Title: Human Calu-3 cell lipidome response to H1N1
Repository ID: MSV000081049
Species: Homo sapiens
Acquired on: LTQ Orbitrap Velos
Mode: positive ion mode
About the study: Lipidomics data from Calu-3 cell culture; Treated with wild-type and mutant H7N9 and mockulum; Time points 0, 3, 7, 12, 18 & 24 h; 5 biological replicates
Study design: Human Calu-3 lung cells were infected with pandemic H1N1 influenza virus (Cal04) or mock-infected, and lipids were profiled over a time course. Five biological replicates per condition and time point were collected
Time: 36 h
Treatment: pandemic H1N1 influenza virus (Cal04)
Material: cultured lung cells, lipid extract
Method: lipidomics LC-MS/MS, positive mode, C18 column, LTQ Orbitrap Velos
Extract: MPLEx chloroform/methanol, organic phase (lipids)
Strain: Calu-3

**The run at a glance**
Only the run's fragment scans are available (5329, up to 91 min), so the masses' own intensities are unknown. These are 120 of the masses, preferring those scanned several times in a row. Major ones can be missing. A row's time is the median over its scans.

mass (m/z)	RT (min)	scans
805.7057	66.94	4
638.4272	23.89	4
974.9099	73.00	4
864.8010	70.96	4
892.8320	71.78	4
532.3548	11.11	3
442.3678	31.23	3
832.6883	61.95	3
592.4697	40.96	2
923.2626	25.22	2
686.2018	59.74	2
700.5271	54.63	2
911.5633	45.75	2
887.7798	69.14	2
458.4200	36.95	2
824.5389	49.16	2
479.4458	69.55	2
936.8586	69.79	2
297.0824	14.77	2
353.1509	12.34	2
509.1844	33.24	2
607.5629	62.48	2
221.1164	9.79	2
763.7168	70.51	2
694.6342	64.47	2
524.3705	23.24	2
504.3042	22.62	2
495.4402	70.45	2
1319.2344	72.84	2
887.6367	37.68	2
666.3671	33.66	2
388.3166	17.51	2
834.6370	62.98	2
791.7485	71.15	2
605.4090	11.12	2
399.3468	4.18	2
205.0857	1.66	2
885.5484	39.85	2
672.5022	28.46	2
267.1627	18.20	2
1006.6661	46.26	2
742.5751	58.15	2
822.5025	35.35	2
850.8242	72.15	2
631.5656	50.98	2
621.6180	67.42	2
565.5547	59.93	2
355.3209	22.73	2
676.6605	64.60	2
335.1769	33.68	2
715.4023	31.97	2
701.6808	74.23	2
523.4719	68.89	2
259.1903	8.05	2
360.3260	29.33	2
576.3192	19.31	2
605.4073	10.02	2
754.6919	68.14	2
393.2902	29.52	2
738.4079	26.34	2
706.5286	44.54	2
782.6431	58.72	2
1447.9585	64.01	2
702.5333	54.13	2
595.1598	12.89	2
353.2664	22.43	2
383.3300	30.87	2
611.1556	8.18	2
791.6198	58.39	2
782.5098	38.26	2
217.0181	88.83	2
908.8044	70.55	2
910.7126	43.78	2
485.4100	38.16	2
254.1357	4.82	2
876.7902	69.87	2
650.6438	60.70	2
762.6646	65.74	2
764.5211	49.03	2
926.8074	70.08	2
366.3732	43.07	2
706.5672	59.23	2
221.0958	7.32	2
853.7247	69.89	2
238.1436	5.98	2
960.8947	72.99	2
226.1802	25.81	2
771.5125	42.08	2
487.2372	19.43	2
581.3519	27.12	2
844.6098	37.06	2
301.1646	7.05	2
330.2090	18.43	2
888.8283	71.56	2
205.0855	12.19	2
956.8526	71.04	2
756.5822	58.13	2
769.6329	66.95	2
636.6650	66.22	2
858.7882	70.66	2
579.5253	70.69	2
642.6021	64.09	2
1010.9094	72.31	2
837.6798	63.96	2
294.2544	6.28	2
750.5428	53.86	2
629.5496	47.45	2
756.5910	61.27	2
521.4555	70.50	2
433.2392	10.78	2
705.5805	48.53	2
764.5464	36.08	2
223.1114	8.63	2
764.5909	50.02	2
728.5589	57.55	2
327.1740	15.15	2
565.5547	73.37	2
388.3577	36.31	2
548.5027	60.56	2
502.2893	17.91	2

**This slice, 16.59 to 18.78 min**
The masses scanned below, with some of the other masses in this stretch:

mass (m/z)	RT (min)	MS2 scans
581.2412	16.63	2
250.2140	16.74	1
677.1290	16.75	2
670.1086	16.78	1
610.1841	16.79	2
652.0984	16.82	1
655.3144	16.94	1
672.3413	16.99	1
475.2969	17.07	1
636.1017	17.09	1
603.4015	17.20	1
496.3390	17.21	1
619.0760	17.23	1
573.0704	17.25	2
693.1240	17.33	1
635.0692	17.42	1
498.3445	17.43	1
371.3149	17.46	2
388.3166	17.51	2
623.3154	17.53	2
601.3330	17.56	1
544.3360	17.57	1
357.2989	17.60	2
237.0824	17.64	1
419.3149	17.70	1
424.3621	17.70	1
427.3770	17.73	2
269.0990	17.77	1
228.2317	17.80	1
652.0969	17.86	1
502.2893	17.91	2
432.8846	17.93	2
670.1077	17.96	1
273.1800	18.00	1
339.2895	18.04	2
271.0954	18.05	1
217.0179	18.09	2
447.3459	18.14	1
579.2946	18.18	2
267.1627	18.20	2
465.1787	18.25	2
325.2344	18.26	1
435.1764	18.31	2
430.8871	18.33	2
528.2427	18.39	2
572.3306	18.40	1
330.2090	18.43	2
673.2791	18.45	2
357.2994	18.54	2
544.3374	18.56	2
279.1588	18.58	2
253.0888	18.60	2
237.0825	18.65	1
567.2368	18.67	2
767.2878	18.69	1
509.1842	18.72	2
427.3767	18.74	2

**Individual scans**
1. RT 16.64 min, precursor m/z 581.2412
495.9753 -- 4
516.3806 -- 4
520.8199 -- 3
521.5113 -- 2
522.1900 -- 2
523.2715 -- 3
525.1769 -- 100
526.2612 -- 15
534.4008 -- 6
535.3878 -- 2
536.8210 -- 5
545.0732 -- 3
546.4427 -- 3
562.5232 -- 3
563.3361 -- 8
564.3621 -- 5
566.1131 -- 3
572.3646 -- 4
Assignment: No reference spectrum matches. Formula: undetermined. Losses from the precursor: C4H8 to 525.1769.

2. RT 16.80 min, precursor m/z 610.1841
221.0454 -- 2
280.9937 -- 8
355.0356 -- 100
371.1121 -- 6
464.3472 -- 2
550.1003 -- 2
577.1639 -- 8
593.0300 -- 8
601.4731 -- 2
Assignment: Reads as siloxane background ion. This scan alone may not settle the call. (p = 0.93)

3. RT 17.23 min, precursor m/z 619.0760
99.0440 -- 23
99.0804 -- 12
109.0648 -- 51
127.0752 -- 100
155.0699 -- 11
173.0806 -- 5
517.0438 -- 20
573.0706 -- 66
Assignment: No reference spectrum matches. Tentative formulas, best first: C23H23O20+, score 0.73; C21H24NaO20+, score 0.18. Top candidate: [M+H]+ of C23H22O20. Under C23H23O20+: fragment formulas: 573.0706 C22H21O18+, 517.0438 C19H17O17+, 173.0806 C8H13O4+, 155.0699 C8H11O3+, 127.0752 C7H11O2+, 109.0648 C7H9O+, 99.0804 C6H11O+, 99.0440 C5H7O2+. Losses from the precursor: CH2O2 to 573.0706.

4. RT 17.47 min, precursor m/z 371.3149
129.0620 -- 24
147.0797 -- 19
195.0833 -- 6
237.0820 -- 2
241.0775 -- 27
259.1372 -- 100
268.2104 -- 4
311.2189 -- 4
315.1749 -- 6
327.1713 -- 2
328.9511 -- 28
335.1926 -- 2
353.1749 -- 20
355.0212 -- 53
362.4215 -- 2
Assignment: The ion is C22H43O4+. This scan alone may not settle the call. Much of the strong signal is not assigned to this ion.

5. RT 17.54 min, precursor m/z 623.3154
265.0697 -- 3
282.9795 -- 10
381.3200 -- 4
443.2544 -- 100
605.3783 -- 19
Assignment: Tentatively the lipid LPI 18:0 (C27H53O12P, [M+Na]+). This scan alone may not settle the call. (p = 0.69).
Peak assignments: 443.2544: C21H41NaO6P+

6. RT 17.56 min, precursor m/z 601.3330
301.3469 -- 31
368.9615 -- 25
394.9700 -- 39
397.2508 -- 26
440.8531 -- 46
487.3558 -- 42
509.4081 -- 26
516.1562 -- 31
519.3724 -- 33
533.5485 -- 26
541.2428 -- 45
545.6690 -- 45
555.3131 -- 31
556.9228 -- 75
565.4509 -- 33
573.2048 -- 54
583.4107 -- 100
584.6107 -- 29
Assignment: Comes out with scan 5, and together they fit one molecule, C27H53O12P, as [M+Na]+ there and [M+H]+ here. That would make the ion C27H54O12P+.

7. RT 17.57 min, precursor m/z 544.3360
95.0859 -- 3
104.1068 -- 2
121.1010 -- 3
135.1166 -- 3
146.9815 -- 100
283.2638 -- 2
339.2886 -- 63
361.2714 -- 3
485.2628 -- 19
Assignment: The ion is C26H52NNaO7P+. (p = 1.00). Class: Glycerophospholipids.
Peak assignments: 146.9815: C2H5NaO4P+; 339.2886: C21H39O3+; 485.2628: C23H43NaO7P+ (C3H9N lost)

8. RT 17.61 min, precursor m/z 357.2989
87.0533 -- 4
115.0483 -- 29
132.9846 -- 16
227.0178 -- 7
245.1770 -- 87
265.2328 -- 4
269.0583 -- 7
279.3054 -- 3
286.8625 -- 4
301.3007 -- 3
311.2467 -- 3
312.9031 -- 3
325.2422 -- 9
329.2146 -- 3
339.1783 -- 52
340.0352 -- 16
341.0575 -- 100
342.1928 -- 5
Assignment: Tentative composition C21H41O4+. Much of the strong signal is not assigned to this ion.

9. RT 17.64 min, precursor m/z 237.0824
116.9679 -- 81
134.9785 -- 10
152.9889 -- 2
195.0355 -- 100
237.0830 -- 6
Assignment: Reads as inorganic or metal-containing ion. (p = 0.93)

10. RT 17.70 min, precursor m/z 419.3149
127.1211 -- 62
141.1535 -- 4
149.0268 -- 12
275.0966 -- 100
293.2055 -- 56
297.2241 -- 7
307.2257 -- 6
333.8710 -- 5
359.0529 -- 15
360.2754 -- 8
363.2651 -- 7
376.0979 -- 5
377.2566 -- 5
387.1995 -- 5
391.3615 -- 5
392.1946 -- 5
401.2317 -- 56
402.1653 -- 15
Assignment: The ion is C26H43O4+. This scan alone may not settle the call. Much of the strong signal is not assigned to this ion.

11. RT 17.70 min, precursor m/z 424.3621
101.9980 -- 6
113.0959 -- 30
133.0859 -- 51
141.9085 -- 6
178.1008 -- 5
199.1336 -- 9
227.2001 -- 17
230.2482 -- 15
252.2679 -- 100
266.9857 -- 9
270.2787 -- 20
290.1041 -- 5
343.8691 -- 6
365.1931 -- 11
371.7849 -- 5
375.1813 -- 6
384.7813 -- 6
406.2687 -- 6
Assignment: The ion is C22H50NO6+. This scan alone may not settle the call.

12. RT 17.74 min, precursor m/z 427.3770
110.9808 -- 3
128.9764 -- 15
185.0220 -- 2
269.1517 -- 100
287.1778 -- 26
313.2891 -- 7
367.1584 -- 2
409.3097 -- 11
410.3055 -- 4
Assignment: The ion is C26H51O4+. This scan alone may not settle the call. Much of the strong signal is not assigned to this ion.

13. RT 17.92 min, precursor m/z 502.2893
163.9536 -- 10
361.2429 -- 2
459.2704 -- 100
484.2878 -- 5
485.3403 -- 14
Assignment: C23H46NNaO7P+; most likely C23H46NO7P as [M+Na]+. No structure assigned. (p = 0.92) Class: Glycerophospholipids. This scan alone may not settle the call.

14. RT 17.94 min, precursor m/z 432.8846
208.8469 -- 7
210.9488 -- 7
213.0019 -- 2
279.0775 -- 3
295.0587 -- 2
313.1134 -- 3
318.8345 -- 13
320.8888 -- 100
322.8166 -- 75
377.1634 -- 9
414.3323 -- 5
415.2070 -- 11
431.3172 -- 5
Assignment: Reads as inorganic or metal-containing ion. This scan alone may not settle the call. (p = 0.71)

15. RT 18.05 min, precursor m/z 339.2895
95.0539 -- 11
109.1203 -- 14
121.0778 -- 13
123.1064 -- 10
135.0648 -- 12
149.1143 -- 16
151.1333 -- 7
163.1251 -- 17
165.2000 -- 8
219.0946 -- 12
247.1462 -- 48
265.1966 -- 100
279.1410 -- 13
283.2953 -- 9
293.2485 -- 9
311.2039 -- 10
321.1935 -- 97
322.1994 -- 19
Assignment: The ion is C21H39O3+. This scan alone may not settle the call. Much of the strong signal is not assigned to this ion.

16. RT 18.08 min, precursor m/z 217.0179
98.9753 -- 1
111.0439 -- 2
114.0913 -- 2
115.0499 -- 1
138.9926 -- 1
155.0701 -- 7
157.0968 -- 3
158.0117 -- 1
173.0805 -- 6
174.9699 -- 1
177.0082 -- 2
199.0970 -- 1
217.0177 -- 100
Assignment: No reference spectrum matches. Formula: undetermined. Losses from the precursor: C3H6 to 174.9699.

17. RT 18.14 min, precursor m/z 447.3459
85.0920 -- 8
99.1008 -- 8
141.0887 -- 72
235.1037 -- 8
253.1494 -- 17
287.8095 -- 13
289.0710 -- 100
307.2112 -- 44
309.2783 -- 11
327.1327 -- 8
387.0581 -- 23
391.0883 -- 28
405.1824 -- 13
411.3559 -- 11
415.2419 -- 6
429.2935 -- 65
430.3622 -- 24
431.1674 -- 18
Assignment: Tentative composition C28H47O4+. Much of the strong signal is not assigned to this ion.

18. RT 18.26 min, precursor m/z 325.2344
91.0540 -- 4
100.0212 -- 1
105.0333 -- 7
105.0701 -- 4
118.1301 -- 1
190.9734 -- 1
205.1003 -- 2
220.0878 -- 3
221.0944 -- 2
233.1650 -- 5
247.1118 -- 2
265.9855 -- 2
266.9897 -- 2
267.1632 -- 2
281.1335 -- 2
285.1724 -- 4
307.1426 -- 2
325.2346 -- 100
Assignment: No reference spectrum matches. Formula: undetermined. By mass alone: 105.0701 C8H9+, 91.0540 C7H7+.

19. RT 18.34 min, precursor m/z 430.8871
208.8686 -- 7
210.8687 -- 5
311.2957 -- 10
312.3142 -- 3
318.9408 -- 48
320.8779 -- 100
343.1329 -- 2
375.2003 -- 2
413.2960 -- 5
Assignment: Reads as inorganic or metal-containing ion. (p = 0.80)

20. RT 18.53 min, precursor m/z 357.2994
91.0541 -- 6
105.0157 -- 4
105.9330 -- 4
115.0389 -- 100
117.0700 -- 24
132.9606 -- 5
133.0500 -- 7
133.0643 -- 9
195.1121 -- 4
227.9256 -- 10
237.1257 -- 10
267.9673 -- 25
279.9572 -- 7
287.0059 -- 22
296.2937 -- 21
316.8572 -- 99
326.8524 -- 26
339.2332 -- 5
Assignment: Tentative composition C21H41O4+.

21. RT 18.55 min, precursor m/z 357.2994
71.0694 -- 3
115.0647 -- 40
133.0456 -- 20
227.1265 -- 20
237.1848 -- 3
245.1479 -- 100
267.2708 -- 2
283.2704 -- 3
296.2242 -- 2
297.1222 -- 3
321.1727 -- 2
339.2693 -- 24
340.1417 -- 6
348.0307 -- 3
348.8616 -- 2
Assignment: Tentative composition C21H41O4+. This scan alone may not settle the call. Much of the strong signal is not assigned to this ion.

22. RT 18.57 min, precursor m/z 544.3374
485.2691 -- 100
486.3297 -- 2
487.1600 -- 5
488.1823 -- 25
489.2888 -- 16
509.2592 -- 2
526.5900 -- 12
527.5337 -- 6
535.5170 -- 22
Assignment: Tentative composition C26H52NNaO7P+. Much of the strong signal is not assigned to this ion.

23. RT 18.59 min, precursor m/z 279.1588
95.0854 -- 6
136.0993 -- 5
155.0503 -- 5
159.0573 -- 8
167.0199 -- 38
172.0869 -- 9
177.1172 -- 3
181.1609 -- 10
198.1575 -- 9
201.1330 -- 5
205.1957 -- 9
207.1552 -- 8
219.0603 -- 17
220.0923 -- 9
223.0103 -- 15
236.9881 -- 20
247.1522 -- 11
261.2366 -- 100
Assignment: The ion is C16H23O4+. This scan alone may not settle the call.

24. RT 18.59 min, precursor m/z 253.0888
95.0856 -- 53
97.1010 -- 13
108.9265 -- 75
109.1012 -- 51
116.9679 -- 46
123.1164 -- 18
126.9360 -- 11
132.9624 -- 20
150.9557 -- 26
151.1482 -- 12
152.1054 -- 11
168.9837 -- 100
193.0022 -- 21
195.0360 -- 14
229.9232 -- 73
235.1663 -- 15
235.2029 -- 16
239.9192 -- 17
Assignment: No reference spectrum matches. Formula: undetermined. By mass alone: 123.1164 C9H15+, 109.1012 C8H13+, 97.1010 C7H13+, 95.0856 C7H11+.

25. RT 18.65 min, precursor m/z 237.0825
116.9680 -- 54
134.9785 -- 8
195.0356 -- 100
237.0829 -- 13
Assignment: Reads as inorganic or metal-containing ion. (p = 0.93)

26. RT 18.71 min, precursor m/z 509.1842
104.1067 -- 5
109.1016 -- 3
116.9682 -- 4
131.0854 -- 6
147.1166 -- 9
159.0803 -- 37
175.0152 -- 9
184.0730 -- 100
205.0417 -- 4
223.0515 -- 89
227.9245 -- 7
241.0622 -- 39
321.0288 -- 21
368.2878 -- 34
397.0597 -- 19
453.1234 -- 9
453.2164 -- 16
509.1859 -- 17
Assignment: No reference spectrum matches. Formula: undetermined. By mass alone: 147.1166 C11H15+, 131.0854 C10H11+.

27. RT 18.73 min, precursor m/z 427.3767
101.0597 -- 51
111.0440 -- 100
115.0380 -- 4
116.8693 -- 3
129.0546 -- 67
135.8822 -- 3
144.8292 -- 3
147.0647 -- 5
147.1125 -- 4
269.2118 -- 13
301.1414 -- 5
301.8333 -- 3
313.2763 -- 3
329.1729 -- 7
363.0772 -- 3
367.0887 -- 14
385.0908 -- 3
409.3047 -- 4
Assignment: C26H51O4+; most likely C26H50O4 as [M+H]+. No structure assigned. (p = 0.97). Class: Fatty Acyls.
Peak assignments: 101.0597: C5H9O2+; 111.0440: C6H7O2+; 115.0380: C5H7O3+; 129.0546: C6H9O3+; 147.0647: C6H11O4+; 269.2118: C16H29O3+
Chance of each structure for C26H50O4 [M+H]+: bis(8-methylnonyl) hexanedioate, CC(C)CCCCCCCOC(=O)CCCCC(=O)OCCCCCCCC(C)C, p=0.21; didecyl hexanedioate, CCCCCCCCCCOC(=O)CCCCC(=O)OCCCCCCCCCC, p=0.08; bis(5-methyl-2-propan-2-ylhexyl) hexanedioate, CC(C)CCC(COC(=O)CCCCC(=O)OCC(CCC(C)C)C(C)C)C(C)C, p=0.03; something else, p=0.68

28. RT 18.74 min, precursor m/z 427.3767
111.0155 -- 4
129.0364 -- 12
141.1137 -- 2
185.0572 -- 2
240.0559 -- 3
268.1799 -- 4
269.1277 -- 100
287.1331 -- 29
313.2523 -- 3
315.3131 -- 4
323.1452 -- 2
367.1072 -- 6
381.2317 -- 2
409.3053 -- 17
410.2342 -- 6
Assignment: The ion is C26H51O4+. This scan alone may not settle the call. Much of the strong signal is not assigned to this ion.

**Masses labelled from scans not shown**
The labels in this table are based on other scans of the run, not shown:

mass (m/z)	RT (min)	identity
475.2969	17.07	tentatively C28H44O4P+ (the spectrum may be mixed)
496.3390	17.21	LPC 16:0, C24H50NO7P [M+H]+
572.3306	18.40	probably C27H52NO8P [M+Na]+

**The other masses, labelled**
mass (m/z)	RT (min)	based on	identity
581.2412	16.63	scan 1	unknown
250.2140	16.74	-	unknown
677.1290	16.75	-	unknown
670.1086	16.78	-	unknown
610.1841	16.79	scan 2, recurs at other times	probably a siloxane background ion (perhaps background, or a peak's tail)
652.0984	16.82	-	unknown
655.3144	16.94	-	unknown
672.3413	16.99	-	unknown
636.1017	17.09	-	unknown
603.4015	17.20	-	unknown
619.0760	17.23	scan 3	unknown
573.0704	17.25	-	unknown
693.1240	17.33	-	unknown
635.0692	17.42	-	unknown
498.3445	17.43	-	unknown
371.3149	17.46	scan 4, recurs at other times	probably C22H43O4+ (the spectrum may be mixed) (perhaps background, or a peak's tail)
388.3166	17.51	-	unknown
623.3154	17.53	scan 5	tentatively LPI 18:0, C27H53O12P [M+Na]+
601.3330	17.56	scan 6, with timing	probably [M+H]+ of the molecule that gives 623.3154 (tentatively LPI 18:0)
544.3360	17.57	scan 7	C26H52NNaO7P+
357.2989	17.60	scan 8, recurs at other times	tentatively C21H41O4+ (the spectrum may be mixed) (perhaps background, or a peak's tail)
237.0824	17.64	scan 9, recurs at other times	probably an inorganic or metal-containing ion (perhaps background, or a peak's tail)
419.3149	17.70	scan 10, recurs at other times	probably C26H43O4+ (the spectrum may be mixed) (perhaps background, or a peak's tail)
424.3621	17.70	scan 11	probably C22H50NO6+
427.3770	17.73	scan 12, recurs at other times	probably C26H51O4+ (the spectrum may be mixed) (perhaps background, or a peak's tail)
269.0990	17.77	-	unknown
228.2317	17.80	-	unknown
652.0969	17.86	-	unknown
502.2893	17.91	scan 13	probably C23H46NO7P [M+Na]+
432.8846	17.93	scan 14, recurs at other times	probably an inorganic or metal-containing ion (perhaps background, or a peak's tail)
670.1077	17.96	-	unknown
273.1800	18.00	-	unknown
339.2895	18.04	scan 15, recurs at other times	probably C21H39O3+ (the spectrum may be mixed) (perhaps background, or a peak's tail)
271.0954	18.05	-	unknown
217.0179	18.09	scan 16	unknown
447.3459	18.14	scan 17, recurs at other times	tentatively C28H47O4+ (the spectrum may be mixed) (perhaps background, or a peak's tail)
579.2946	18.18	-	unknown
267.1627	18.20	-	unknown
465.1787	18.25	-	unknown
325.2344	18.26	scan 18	unknown
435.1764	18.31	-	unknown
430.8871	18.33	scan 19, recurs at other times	probably an inorganic or metal-containing ion (perhaps background, or a peak's tail)
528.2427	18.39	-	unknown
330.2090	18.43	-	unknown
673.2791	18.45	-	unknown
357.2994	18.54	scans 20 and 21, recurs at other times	tentatively C21H41O4+ (perhaps background, or a peak's tail)
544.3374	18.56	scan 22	tentatively C26H52NNaO7P+ (the spectrum may be mixed)
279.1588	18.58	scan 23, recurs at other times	probably C16H23O4+ (perhaps background, or a peak's tail)
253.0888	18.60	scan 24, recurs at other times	unknown (perhaps background, or a peak's tail)
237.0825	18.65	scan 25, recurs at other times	probably an inorganic or metal-containing ion (perhaps background, or a peak's tail)
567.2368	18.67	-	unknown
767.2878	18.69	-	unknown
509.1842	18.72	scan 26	unknown
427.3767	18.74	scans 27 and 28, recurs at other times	probably C26H50O4 [M+H]+ (perhaps background, or a peak's tail)

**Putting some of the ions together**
- At 17.53 min, 2 masses probably come from one molecule, tentatively LPI 18:0 (C27H53O12P): 623.3154 [M+Na]+ and 601.3330 [M+H]+.